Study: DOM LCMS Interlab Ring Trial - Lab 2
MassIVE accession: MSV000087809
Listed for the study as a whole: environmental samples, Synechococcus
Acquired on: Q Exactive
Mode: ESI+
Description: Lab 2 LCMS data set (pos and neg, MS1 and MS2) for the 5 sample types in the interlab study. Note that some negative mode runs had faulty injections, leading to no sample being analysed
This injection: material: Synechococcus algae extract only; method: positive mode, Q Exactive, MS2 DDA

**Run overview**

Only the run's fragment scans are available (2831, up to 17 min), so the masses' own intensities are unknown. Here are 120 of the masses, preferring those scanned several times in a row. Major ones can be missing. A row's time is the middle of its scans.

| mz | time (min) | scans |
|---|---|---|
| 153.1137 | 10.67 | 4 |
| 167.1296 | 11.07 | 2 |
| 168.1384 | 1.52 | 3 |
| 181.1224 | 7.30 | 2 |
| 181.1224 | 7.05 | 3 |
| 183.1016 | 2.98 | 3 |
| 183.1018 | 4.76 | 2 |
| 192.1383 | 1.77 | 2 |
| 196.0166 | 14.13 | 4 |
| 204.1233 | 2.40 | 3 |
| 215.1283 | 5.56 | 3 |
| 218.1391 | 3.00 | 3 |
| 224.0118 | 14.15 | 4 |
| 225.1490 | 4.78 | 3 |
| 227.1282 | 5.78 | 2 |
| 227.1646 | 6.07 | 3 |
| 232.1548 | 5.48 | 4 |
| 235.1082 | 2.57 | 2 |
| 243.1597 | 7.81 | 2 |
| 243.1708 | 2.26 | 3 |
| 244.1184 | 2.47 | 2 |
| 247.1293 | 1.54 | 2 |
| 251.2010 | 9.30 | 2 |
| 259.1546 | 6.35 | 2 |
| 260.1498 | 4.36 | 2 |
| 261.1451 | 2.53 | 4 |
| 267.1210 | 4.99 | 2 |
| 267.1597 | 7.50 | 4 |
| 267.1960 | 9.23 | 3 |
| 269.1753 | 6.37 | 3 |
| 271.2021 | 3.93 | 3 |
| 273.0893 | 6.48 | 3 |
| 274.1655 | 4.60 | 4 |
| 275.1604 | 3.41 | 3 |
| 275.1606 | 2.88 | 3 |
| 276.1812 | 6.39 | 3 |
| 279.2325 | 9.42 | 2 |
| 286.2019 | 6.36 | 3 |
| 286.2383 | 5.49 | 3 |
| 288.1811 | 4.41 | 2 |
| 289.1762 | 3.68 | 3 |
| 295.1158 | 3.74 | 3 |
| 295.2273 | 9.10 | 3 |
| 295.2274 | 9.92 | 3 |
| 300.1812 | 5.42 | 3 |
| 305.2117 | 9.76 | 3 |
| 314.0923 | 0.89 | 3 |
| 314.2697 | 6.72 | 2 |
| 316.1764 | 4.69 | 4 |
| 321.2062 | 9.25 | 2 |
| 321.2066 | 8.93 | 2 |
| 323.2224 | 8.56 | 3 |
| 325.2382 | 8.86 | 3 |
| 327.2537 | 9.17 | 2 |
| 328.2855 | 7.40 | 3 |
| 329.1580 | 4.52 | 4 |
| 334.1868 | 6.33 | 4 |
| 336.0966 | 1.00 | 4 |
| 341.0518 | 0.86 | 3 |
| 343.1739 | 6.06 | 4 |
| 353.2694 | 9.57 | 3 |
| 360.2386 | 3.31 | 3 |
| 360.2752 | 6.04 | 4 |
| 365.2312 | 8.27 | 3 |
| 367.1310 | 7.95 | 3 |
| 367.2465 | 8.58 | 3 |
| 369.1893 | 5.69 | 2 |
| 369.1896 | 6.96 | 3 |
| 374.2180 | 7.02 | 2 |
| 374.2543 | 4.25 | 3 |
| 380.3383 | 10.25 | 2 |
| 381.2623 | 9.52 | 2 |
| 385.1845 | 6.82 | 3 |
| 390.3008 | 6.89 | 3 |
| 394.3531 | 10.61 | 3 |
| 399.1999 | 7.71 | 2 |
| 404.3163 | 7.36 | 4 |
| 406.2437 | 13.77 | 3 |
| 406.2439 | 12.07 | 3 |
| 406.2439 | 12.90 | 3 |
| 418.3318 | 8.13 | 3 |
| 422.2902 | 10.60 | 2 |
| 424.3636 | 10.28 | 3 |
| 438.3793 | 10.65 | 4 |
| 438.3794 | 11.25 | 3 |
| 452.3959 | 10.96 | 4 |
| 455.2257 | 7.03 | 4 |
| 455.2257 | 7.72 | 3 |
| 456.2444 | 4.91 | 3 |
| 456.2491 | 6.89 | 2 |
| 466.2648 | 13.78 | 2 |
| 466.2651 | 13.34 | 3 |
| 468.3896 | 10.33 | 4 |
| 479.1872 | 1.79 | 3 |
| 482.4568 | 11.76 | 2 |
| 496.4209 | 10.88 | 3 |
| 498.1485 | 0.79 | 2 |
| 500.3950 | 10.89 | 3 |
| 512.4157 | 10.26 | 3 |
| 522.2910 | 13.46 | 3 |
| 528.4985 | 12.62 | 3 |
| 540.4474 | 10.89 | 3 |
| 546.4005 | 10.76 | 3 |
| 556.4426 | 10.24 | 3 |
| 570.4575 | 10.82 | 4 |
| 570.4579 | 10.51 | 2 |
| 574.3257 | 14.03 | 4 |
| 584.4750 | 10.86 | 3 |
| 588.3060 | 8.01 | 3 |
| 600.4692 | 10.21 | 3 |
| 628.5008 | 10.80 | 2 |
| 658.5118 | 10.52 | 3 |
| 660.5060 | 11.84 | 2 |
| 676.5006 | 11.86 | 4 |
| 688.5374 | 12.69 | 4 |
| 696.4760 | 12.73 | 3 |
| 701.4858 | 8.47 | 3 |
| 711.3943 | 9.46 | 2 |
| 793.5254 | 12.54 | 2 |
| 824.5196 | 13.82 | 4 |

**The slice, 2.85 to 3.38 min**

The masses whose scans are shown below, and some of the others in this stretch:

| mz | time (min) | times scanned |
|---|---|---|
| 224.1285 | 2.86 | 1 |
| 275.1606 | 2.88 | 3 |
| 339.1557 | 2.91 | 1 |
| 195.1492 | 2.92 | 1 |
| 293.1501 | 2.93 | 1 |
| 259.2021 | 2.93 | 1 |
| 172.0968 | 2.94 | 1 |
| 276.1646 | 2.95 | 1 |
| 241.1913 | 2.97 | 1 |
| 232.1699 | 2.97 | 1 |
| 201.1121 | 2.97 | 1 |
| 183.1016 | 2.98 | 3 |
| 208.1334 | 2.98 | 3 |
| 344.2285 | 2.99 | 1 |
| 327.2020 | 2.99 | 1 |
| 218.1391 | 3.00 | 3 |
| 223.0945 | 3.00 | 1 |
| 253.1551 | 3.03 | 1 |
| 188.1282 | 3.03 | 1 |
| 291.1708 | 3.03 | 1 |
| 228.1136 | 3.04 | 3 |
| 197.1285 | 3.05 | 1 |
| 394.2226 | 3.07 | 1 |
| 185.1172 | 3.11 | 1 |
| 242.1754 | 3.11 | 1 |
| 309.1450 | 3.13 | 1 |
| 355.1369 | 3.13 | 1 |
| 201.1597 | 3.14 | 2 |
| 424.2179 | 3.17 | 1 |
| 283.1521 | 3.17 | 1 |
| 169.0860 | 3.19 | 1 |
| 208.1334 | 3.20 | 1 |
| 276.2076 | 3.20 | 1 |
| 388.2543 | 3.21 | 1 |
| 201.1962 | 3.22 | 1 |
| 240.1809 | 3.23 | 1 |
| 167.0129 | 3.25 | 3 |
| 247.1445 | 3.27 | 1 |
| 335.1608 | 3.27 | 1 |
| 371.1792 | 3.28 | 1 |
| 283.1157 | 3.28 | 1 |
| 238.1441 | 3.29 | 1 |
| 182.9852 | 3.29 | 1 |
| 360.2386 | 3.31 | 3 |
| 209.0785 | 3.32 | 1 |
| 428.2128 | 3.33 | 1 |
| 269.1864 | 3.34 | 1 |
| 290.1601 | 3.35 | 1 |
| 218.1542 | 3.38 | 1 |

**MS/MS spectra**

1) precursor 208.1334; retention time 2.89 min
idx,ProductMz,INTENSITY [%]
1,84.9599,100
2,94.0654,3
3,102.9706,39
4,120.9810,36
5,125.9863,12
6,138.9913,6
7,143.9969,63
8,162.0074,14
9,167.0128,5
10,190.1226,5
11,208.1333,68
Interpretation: Ion formula probably C12H18NO2+. Another ion of the same compound would help confirm this. Some main peaks are unassigned, so the spectrum may be mixed.

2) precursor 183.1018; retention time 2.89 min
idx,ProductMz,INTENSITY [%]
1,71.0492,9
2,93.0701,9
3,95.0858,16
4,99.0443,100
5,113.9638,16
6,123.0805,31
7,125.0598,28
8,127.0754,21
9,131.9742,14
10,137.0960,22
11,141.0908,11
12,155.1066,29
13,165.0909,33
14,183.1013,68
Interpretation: The ion is C10H15O3+. Possibly formed in the source. (p = 1.00).
Assigned peaks:
- 183.1013 C10H15O3+ precursor
- 165.0909 C10H13O2+ (loss of H2O)
- 155.1066 C9H15O2+ (loss of CO)
- 141.0908 C8H13O2+ (loss of C2H2O)
- 127.0754 C7H11O2+ (loss of C3H4O)
- 125.0598 C7H9O2+ (loss of C3H6O)
- 99.0443 C5H7O2+ (loss of C5H8O)
- 95.0858 C7H11+ (loss of C3H4O3)
- 93.0701 C7H9+ (loss of C3H6O3)
- 71.0492 C4H7O+ (loss of C6H8O2)

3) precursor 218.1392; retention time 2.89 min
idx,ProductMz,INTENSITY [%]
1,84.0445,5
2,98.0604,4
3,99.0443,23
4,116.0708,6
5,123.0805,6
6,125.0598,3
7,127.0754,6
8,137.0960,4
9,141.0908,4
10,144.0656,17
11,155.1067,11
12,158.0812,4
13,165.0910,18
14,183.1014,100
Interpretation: The ion is C10H20NO4+. (p = 1.00).
Assigned peaks:
- 183.1014 C10H15O3+ (loss of H2O + NH3)
- 165.0910 C10H13O2+ (loss of 2 H2O + NH3)
- 155.1067 C9H15O2+ (loss of CH5NO2)
- 141.0908 C8H13O2+ (loss of C2H7NO2)
- 127.0754 C7H11O2+ (loss of C3H9NO2)
- 99.0443 C5H7O2+ (loss of C5H13NO2)

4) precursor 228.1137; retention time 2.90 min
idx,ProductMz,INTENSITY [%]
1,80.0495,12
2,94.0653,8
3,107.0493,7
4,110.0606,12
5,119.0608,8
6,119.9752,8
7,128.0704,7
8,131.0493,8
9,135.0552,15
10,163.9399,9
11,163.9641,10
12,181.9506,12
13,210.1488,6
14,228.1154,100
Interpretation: Formula candidates: C13H14N3O+, score 0.84. The first would be C13H13N3O as [M+H]+. Assuming C13H14N3O+: fragment formulas: 135.0552 C7H7N2O+, 131.0493 C9H7O+, 119.0608 C7H7N2+, 110.0606 C6H8NO+, 107.0493 C7H7O+, 94.0653 C6H8N+, 80.0495 C5H6N+.

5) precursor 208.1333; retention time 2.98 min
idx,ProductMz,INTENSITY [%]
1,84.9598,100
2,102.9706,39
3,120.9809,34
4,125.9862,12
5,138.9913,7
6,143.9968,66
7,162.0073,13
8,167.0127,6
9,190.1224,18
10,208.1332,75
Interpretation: Ion formula probably C12H18NO2+. Another ion of the same compound would help confirm this. Some main peaks are unassigned, so the spectrum may be mixed.

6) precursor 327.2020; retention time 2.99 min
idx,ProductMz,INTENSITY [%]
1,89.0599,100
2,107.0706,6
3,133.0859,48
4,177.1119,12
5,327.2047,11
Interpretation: C14H30O8, seen as [M+H]+; assigned to heptaethylene glycol, OCCOCCOCCOCCOCCOCCOCCO. (p = 0.98). Likely class: Organooxygen compounds.
Candidates for C14H30O8 [M+H]+, with the chance of each:
- heptaethylene glycol, OCCOCCOCCOCCOCCOCCOCCO 0.98
- something else 0.02
Assigned peaks:
- 327.2047 C14H31O8+ precursor
- 177.1119 C8H17O4+ (loss of C6H14O4)
- 133.0859 C6H13O3+ (loss of C8H18O5)
- 107.0706 C4H11O3+
- 89.0599 C4H9O2+

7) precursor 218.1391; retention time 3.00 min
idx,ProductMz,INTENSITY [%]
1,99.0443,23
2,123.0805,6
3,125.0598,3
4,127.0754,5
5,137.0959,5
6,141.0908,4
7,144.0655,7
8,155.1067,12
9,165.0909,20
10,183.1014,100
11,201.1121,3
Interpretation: The ion is C10H20NO4+. (p = 1.00).
Assigned peaks:
- 183.1014 C10H15O3+ (loss of H2O + NH3)
- 165.0909 C10H13O2+ (loss of 2 H2O + NH3)
- 155.1067 C9H15O2+ (loss of CH5NO2)
- 127.0754 C7H11O2+ (loss of C3H9NO2)
- 99.0443 C5H7O2+ (loss of C5H13NO2)

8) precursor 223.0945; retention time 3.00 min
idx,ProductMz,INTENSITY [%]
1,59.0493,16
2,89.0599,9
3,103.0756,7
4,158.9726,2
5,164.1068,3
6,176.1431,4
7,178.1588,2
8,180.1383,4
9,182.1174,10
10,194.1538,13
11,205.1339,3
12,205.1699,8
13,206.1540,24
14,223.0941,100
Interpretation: The ion is C10H16NaO4+. Another ion of the same compound would help confirm this.

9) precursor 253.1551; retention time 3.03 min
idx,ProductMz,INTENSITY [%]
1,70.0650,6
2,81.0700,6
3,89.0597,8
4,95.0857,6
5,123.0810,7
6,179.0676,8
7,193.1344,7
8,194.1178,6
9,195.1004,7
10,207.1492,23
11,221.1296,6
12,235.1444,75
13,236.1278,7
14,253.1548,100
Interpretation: The ion is C13H21N2O3+. (p = 0.96).
Assigned peaks:
- 253.1548 C13H21N2O3+ precursor
- 236.1278 C13H18NO3+ (loss of NH3)
- 235.1444 C13H19N2O2+ (loss of H2O)
- 221.1296 C12H17N2O2+ (loss of CH4O)
- 207.1492 C12H19N2O+ (loss of CH2O2)
- 194.1178 C11H16NO2+ (loss of C2H5NO)
- 193.1344 C11H17N2O+ (loss of C2H4O2)
- 95.0857 C7H11+ (loss of C6H10N2O3)
- 81.0700 C6H9+ (loss of C7H12N2O3)
- 70.0650 C4H8N+ (loss of C9H13NO3)

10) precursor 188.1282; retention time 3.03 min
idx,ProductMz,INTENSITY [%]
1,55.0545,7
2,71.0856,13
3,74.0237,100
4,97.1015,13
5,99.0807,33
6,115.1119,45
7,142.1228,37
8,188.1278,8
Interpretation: [M+H]+ of C9H17NO3; best candidate, uncertain: 2-amino-4-oxononanoic acid, CCCCCC(=O)CC(N)C(=O)O. (p = 0.70). Likely class: Carboxylic acids and derivatives.
Candidates for C9H17NO3 [M+H]+, with the chance of each:
- 2-amino-4-oxononanoic acid, CCCCCC(=O)CC(N)C(=O)O 0.70
- something else 0.30
Assigned peaks:
- 188.1278 C9H18NO3+ precursor
- 142.1228 C8H16NO+ (loss of CH2O2)
- 115.1119 C7H15O+ (loss of C2H3NO2)
- 99.0807 C6H11O+ (loss of C3H7NO2)
- 97.1015 C7H13+ (loss of C2H5NO3)
- 74.0237 C2H4NO2+ (loss of C7H14O)
- 71.0856 C5H11+ (loss of C4H7NO3)
- 55.0545 C4H7+ (loss of C5H11NO3)

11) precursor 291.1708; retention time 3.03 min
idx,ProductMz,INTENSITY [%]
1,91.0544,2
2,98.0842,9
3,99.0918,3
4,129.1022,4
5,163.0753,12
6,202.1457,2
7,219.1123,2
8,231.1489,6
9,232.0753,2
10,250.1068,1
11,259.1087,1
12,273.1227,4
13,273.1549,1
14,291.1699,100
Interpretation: Ion formula probably C16H23N2O3+. (p = 0.61).
Assigned peaks:
- 291.1699 C16H23N2O3+ precursor
- 231.1489 C14H19N2O+ (loss of C2H4O2)
- 219.1123 C12H15N2O2+ (loss of C4H8O)
- 202.1457 C13H18N2+•
- 163.0753 C10H11O2+ (loss of C6H12N2O)
- 129.1022 C6H13N2O+ (loss of C10H10O2)
- 99.0918 C5H11N2+ (loss of C11H12O3)
- 91.0544 C7H7+

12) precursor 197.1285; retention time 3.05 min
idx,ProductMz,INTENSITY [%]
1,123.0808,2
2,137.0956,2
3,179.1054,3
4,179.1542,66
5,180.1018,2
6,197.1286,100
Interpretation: Ion formula probably C10H17N2O2+.

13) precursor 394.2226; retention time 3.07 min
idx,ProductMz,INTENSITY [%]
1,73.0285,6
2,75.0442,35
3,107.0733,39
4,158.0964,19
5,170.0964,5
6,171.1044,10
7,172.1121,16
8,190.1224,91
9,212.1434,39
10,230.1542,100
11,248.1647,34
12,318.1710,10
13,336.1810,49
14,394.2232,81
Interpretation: The ion is C21H32NO6+. (p = 0.96).
Assigned peaks:
- 394.2232 C21H32NO6+ precursor
- 336.1810 C18H26NO5+ (loss of C3H6O)
- 318.1710 C18H24NO4+ (loss of C3H8O2)
- 248.1647 C15H22NO2+ (loss of C6H10O4)
- 230.1542 C15H20NO+ (loss of C6H12O5)
- 212.1434 C15H18N+ (loss of C6H14O6)
- 190.1224 C12H16NO+
- 172.1121 C12H14N+
- 170.0964 C12H12N+
- 158.0964 C11H12N+
- 107.0733 C7H9N+•
- 75.0442 C3H7O2+
- 73.0285 C3H5O2+

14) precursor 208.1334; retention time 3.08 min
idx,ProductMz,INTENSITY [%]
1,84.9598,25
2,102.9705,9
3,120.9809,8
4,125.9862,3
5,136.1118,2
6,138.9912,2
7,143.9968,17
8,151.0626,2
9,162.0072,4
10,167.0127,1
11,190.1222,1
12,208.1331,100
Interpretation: Ion formula probably C12H18NO2+. This spectrum alone may not be enough to confirm it.

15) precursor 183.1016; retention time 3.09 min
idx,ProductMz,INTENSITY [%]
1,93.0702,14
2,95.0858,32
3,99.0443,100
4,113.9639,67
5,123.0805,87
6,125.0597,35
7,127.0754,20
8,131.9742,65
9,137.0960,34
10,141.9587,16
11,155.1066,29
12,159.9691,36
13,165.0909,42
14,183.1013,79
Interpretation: The ion is C10H15O3+. Possibly formed in the source. (p = 1.00).
Assigned peaks:
- 183.1013 C10H15O3+ precursor
- 165.0909 C10H13O2+ (loss of H2O)
- 155.1066 C9H15O2+ (loss of CO)
- 127.0754 C7H11O2+ (loss of C3H4O)
- 125.0597 C7H9O2+ (loss of C3H6O)
- 99.0443 C5H7O2+ (loss of C5H8O)
- 95.0858 C7H11+ (loss of C3H4O3)
- 93.0702 C7H9+ (loss of C3H6O3)

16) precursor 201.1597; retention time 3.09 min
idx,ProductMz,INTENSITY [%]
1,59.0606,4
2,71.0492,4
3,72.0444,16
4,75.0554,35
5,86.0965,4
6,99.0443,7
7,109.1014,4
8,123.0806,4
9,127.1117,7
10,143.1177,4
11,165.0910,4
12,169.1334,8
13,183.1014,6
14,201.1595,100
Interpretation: The ion is C10H21N2O2+. (p = 0.93).
Assigned peaks:
- 201.1595 C10H21N2O2+ precursor
- 169.1334 C9H17N2O+ (loss of CH4O)
- 143.1177 C7H15N2O+ (loss of C3H6O)
- 127.1117 C8H15O+ (loss of C2H6N2O)
- 109.1014 C8H13+ (loss of C2H8N2O2)
- 99.0443 C5H7O2+ (loss of C5H14N2)
- 86.0965 C5H12N+ (loss of C5H9NO2)
- 75.0554 C2H7N2O+ (loss of C8H14O)
- 72.0444 C3H6NO+ (loss of C7H15NO)
- 71.0492 C4H7O+ (loss of C6H14N2O)
- 59.0606 C2H7N2+ (loss of C8H14O2)

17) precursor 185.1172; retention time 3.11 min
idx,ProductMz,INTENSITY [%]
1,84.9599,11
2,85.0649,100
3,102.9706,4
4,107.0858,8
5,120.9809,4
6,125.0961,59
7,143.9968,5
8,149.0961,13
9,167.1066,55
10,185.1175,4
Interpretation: The ion is C10H17O3+. (p = 1.00).
Assigned peaks:
- 185.1175 C10H17O3+ precursor
- 167.1066 C10H15O2+ (loss of H2O)
- 149.0961 C10H13O+ (loss of 2 H2O)
- 107.0858 C8H11+ (loss of C2H6O3)
- 85.0649 C5H9O+ (loss of C5H8O2)

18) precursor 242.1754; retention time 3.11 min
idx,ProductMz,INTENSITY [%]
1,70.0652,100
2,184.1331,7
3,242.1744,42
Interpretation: Ion C13H24NO3+, likely [M+H]+ of C13H23NO3; structure open. (p = 0.73).
Assigned peaks:
- 242.1744 C13H24NO3+ precursor
- 184.1331 C10H18NO2+ (loss of C3H6O)
- 70.0652 C4H8N+ (loss of C9H16O3)

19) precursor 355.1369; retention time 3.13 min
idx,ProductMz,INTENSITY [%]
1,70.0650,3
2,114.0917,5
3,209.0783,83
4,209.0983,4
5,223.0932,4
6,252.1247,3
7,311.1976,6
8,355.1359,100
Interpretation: Ion formula probably C15H24NaO8+. (p = 0.55).
Assigned peaks:
- 355.1359 C15H24NaO8+ precursor
- 209.0783 C9H14NaO4+ (loss of C6H10O4)

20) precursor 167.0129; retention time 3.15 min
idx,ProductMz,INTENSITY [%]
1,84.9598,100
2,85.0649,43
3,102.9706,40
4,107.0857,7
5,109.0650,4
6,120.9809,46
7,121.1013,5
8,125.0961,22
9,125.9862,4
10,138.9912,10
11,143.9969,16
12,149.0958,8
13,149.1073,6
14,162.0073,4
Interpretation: Reads as inorganic or metal-containing ion. (p = 0.80)

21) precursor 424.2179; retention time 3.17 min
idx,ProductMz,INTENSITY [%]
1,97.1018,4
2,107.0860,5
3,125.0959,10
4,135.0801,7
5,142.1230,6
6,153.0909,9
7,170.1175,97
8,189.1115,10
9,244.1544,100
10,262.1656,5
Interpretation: Ion C18H34NO10+, likely [M+H]+ of C18H33NO10; structure open. (p = 0.97). Likely class: Fatty Acyls.
Assigned peaks:
- 262.1656 C12H24NO5+ (loss of C6H10O5)
- 244.1544 C12H22NO4+ (loss of C6H12O6)
- 189.1115 C9H17O4+
- 170.1175 C9H16NO2+
- 153.0909 C9H13O2+
- 142.1230 C8H16NO+
- 135.0801 C9H11O+
- 107.0860 C8H11+

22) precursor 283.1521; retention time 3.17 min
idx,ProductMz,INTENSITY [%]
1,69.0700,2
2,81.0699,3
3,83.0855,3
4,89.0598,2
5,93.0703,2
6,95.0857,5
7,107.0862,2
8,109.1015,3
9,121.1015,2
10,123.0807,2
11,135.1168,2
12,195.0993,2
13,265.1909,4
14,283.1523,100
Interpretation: Low-mass fragments fit 135.1168 C10H15+, 109.1015 C8H13+, 107.0862 C8H11+, 95.0857 C7H11+, 93.0703 C7H9+, 89.0598 C4H9O2+, 83.0855 C6H11+, 81.0699 C6H9+, 69.0700 C5H9+.

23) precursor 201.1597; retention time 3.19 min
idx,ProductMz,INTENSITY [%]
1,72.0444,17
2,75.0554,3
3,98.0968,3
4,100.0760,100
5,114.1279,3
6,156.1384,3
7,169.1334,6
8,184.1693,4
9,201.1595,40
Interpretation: Ion C10H21N2O2+, likely [M+H]+ of C10H20N2O2; structure open. (p = 0.83).
Assigned peaks:
- 201.1595 C10H21N2O2+ precursor
- 169.1334 C9H17N2O+ (loss of CH4O)
- 100.0760 C5H10NO+ (loss of C5H11NO)
- 72.0444 C3H6NO+ (loss of C7H15NO)

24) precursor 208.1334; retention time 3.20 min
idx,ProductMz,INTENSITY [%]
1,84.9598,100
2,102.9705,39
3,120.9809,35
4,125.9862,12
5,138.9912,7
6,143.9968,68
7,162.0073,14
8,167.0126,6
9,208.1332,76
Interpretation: Ion formula probably C12H18NO2+. Some main peaks are unassigned, so the spectrum may be mixed.

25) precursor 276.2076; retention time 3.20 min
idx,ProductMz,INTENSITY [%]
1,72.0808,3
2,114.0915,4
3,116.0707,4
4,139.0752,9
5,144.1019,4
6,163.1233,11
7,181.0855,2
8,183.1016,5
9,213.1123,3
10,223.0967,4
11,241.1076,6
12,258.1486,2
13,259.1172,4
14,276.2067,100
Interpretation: Low-mass fragments fit 163.1233 C10H15N2+, 114.0915 C6H12NO+, 72.0808 C4H10N+.

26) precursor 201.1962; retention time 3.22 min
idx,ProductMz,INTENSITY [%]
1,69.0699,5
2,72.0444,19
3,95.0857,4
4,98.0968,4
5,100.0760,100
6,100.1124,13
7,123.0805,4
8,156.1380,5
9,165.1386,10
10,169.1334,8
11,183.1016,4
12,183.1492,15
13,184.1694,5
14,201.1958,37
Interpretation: Ion C11H25N2O+, likely [M+H]+ of C11H24N2O; structure open. (p = 0.96).
Candidates for C11H24N2O [M+H]+, with the chance of each:
- CCCCCCNCCCNC(C)=O (in silico) 0.12
- CCC(C)C(C)NCCCNC(C)=O (in silico) 0.05
- something else 0.83
Assigned peaks:
- 201.1958 C11H25N2O+ precursor
- 184.1694 C11H22NO+ (loss of NH3)
- 156.1380 C9H18NO+ (loss of C2H7N)
- 100.1124 C6H14N+ (loss of C5H11NO)
- 100.0760 C5H10NO+ (loss of C6H15N)
- 95.0857 C7H11+
- 72.0444 C3H6NO+ (loss of C8H19N)
- 69.0699 C5H9+ (loss of C6H16N2O)

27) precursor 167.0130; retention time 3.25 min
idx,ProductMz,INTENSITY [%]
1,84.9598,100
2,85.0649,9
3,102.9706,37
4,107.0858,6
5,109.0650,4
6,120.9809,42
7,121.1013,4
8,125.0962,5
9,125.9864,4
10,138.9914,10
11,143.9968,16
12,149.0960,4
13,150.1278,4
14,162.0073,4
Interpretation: Reads as inorganic or metal-containing ion. (p = 0.80)

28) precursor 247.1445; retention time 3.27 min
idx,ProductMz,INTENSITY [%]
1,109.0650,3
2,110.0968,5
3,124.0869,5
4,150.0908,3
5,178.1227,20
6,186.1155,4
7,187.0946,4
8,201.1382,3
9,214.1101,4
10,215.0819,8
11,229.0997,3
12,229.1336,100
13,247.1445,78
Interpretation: The ion is C14H19N2O2+. (p = 1.00).
Assigned peaks:
- 247.1445 C14H19N2O2+ precursor
- 229.1336 C14H17N2O+ (loss of H2O)
- 178.1227 C11H16NO+ (loss of C3H3NO)
- 110.0968 C7H12N+ (loss of C7H7NO2)

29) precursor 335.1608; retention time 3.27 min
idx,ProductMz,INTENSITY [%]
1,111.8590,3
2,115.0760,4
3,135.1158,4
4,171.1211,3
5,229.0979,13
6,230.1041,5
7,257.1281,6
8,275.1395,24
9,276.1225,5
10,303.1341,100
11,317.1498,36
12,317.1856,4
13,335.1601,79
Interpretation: The ion is C17H23N2O5+. (p = 0.98).
Assigned peaks:
- 335.1601 C17H23N2O5+ precursor
- 317.1498 C17H21N2O4+ (loss of H2O)
- 303.1341 C16H19N2O4+ (loss of CH4O)
- 276.1225 C15H18NO4+ (loss of C2H5NO)
- 275.1395 C15H19N2O3+ (loss of C2H4O2)
- 257.1281 C15H17N2O2+ (loss of C2H6O3)
- 229.0979 C13H13N2O2+ (loss of C4H10O3)

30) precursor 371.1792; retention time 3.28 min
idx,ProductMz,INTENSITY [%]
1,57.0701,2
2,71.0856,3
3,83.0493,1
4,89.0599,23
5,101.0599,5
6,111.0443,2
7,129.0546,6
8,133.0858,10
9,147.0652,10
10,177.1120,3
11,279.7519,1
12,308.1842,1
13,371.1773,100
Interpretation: Low-mass fragments fit 133.0858 C6H13O3+, 129.0546 C6H9O3+, 111.0443 C6H7O2+, 101.0599 C5H9O2+, 89.0599 C4H9O2+, 83.0493 C5H7O+, 71.0856 C5H11+, 57.0701 C4H9+.

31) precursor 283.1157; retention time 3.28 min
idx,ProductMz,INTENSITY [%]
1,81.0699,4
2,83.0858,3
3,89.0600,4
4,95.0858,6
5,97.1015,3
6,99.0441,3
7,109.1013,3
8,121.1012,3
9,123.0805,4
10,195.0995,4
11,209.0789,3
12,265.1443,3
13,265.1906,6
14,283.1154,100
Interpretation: Low-mass fragments fit 109.1013 C8H13+, 99.0441 C5H7O2+, 97.1015 C7H13+, 95.0858 C7H11+, 89.0600 C4H9O2+, 83.0858 C6H11+, 81.0699 C6H9+.

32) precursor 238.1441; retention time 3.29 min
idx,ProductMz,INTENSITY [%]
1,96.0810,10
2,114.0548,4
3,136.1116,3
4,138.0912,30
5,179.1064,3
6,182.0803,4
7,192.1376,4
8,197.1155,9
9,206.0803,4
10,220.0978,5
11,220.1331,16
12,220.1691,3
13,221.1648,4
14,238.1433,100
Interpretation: The ion is C13H20NO3+. (p = 0.99).
Assigned peaks:
- 238.1433 C13H20NO3+ precursor
- 220.1331 C13H18NO2+ (loss of H2O)
- 192.1376 C12H18NO+ (loss of CH2O2)
- 179.1064 C11H15O2+ (loss of C2H5NO)
- 138.0912 C8H12NO+ (loss of C5H8O2)
- 136.1116 C9H14N+ (loss of C4H6O3)
- 114.0548 C5H8NO2+ (loss of C8H12O)
- 96.0810 C6H10N+ (loss of C7H10O3)

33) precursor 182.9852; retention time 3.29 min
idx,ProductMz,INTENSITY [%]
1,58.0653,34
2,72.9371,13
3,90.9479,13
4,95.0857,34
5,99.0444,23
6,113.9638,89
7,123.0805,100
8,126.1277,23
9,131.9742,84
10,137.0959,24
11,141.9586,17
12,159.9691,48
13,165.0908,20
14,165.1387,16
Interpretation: Reads as inorganic or metal-containing ion. (p = 0.80)

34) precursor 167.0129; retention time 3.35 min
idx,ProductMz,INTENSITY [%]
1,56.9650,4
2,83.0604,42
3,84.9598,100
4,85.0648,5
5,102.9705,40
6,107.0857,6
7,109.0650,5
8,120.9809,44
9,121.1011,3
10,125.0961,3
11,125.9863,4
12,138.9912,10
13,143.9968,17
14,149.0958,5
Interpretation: Reads as inorganic or metal-containing ion. (p = 0.80)

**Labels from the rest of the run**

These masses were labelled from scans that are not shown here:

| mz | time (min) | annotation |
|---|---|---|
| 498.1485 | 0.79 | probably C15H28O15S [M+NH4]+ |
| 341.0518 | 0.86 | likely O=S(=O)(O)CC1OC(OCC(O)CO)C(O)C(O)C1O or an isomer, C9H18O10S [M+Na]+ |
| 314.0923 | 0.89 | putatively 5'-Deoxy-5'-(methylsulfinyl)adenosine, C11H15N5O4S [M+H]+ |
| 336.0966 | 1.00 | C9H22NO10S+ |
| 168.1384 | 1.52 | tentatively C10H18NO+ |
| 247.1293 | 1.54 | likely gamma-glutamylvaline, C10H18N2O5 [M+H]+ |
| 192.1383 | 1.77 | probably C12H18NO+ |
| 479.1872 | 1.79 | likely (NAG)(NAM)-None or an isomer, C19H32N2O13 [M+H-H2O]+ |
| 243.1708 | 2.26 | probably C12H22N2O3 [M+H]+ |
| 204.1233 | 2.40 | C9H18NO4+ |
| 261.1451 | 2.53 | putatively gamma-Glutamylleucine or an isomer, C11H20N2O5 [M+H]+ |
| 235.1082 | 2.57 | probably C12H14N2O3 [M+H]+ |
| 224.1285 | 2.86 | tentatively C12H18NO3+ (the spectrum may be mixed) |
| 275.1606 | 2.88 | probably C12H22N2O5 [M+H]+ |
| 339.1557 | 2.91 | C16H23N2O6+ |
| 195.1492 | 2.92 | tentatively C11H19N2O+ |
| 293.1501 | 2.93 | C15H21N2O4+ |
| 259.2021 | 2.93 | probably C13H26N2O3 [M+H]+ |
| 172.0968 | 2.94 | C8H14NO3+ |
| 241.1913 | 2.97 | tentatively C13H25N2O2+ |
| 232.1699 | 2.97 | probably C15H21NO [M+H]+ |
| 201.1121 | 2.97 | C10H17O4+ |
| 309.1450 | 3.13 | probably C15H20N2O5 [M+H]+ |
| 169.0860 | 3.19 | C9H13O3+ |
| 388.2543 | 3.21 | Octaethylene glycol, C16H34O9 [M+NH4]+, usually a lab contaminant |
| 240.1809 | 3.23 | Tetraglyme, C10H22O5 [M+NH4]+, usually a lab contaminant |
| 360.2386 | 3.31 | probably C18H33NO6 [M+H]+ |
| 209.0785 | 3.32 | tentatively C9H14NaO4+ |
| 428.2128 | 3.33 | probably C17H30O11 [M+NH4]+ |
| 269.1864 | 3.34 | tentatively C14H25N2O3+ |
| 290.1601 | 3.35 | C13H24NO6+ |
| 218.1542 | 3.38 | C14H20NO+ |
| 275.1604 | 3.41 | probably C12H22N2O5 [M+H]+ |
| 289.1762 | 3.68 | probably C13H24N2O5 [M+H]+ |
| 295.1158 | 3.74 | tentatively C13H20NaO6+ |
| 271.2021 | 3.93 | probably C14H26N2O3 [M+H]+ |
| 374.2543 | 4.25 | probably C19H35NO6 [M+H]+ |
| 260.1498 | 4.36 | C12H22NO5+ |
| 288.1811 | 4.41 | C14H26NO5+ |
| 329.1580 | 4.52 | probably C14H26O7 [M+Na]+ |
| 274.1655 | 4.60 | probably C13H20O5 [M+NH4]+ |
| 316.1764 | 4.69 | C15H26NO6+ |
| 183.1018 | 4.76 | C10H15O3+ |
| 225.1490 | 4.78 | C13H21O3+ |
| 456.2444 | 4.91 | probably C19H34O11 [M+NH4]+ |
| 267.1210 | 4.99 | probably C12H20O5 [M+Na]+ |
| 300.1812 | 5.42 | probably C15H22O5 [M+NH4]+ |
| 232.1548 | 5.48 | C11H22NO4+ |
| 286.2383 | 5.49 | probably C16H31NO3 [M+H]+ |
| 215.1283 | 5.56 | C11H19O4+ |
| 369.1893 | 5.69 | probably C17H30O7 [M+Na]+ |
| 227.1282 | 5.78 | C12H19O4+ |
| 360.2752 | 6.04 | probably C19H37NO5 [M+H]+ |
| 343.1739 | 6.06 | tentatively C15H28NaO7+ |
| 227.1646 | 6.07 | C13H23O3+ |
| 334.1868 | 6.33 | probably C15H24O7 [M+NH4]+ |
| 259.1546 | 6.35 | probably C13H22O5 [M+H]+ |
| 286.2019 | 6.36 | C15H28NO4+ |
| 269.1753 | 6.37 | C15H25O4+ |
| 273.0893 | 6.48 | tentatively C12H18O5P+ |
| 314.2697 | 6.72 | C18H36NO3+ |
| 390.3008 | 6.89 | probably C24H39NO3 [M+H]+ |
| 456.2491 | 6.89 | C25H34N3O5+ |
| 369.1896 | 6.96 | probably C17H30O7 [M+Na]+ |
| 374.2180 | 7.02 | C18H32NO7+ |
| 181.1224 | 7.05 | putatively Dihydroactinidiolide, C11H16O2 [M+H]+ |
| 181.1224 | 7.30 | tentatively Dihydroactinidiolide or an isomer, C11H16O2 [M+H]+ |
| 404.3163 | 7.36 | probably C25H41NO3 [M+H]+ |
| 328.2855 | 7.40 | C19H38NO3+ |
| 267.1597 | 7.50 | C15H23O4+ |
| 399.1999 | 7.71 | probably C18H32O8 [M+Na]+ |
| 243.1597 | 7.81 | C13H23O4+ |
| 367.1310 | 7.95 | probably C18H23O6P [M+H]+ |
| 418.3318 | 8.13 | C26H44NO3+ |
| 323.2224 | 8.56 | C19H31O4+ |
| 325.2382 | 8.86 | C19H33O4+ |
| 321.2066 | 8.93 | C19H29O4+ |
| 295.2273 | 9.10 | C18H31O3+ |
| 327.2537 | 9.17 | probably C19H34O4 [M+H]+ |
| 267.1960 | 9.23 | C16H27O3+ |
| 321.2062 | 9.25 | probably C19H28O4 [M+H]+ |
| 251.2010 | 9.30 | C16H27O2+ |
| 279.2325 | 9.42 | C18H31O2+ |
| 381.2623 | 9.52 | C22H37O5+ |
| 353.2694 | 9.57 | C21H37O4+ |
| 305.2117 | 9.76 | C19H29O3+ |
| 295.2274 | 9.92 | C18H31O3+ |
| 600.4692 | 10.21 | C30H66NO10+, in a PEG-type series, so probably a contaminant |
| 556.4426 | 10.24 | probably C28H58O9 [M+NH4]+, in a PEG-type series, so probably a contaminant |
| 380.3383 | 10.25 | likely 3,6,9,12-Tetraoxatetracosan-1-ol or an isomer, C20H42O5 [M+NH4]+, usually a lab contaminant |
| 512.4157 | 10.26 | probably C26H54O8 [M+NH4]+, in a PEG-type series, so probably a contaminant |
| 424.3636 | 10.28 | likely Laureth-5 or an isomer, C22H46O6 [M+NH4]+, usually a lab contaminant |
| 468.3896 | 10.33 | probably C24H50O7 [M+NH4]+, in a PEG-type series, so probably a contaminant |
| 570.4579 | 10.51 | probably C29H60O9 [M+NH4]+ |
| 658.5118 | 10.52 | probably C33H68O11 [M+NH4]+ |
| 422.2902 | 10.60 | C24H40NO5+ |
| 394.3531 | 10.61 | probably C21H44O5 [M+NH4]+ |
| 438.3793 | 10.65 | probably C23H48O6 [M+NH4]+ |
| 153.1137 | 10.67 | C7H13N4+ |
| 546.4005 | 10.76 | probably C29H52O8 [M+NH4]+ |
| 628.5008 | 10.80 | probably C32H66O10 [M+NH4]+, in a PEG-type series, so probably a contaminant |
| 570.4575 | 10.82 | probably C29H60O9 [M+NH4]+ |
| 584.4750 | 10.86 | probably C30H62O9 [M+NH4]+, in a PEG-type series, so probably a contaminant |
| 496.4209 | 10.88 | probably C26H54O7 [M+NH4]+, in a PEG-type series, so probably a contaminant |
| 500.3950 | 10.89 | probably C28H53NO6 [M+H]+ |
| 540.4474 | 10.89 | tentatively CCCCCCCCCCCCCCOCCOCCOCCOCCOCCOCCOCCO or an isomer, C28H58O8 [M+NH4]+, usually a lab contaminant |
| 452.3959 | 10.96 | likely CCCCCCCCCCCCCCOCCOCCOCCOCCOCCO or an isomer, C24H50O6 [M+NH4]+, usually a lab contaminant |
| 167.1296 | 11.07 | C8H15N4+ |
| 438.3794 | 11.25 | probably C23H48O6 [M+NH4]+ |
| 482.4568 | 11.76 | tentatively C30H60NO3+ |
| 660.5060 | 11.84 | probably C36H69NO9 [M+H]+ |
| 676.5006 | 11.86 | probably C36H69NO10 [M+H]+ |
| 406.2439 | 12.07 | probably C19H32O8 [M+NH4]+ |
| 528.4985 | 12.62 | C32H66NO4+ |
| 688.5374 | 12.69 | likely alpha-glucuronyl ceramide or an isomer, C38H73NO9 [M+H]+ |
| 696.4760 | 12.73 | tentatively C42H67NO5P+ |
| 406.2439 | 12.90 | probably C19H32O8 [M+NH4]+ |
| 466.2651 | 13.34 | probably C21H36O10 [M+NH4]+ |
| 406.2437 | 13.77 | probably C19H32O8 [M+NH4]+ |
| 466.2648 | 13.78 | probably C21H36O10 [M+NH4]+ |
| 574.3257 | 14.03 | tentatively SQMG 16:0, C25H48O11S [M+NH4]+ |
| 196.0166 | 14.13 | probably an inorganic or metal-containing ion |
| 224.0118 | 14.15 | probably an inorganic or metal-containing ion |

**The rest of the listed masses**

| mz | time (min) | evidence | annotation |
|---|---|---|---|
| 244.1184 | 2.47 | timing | probably [M+H-NH3]+ of the molecule that gives 261.1451 (putatively gamma-Glutamylleucine or an isomer) |
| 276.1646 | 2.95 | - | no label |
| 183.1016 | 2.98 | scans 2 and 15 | C10H15O3+ |
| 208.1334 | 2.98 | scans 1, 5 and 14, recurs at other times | tentatively C12H18NO2+ (the spectrum may be mixed) (perhaps background, or a peak's tail) |
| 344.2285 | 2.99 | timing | probably [M+NH4]+ of the molecule that gives 327.2020 (heptaethylene glycol), usually a lab contaminant |
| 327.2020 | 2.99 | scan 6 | heptaethylene glycol, C14H30O8 [M+H]+, usually a lab contaminant |
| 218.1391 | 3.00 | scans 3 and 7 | C10H20NO4+ |
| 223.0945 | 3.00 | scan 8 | probably C10H16NaO4+ |
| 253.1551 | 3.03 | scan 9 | C13H21N2O3+ |
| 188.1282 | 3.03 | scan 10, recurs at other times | tentatively 2-amino-4-oxononanoic acid, C9H17NO3 [M+H]+ (perhaps background, or a peak's tail) |
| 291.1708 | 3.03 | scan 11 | tentatively C16H23N2O3+ |
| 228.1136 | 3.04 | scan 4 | no label |
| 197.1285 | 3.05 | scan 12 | tentatively C10H17N2O2+ |
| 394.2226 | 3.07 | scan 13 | C21H32NO6+ |
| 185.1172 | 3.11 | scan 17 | C10H17O3+ |
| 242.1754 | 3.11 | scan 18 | probably C13H23NO3 [M+H]+ |
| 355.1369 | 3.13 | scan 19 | tentatively C15H24NaO8+ |
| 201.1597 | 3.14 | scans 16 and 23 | probably C10H20N2O2 [M+H]+ |
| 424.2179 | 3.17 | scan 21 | probably C18H33NO10 [M+H]+ |
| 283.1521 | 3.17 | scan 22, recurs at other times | no label (perhaps background, or a peak's tail) |
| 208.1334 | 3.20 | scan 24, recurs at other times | tentatively C12H18NO2+ (the spectrum may be mixed) (perhaps background, or a peak's tail) |
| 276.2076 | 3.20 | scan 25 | no label |
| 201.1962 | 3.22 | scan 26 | probably C11H24N2O [M+H]+ |
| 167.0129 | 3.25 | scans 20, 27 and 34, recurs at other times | probably an inorganic or metal-containing ion (perhaps background, or a peak's tail) |
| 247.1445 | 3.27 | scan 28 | C14H19N2O2+ |
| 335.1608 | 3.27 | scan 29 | C17H23N2O5+ |
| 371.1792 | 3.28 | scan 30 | no label |
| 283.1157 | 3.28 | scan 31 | no label |
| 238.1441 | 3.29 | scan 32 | C13H20NO3+ |
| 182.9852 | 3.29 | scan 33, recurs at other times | probably an inorganic or metal-containing ion (perhaps background, or a peak's tail) |
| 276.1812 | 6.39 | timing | probably [M+NH4]+ of the molecule that gives 259.1546 (C13H22O5) |
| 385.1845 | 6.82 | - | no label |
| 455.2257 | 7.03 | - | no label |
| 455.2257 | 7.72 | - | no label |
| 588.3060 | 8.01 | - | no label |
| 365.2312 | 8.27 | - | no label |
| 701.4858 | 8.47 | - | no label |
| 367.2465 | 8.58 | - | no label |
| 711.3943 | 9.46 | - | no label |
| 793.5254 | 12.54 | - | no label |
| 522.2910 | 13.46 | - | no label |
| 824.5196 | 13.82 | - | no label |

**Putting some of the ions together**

- At 2.53 min, 2 masses probably come from one molecule, putatively gamma-Glutamylleucine or an isomer (C11H20N2O5): 261.1451 [M+H]+ and 244.1184 [M+H-NH3]+.
- At 2.99 min, 2 masses probably come from one molecule, heptaethylene glycol (C14H30O8), usually a lab contaminant: 327.2020 [M+H]+ and 344.2285 [M+NH4]+.
- At 6.35 min, 2 masses probably come from one molecule, C13H22O5: 259.1546 [M+H]+ and 276.1812 [M+NH4]+.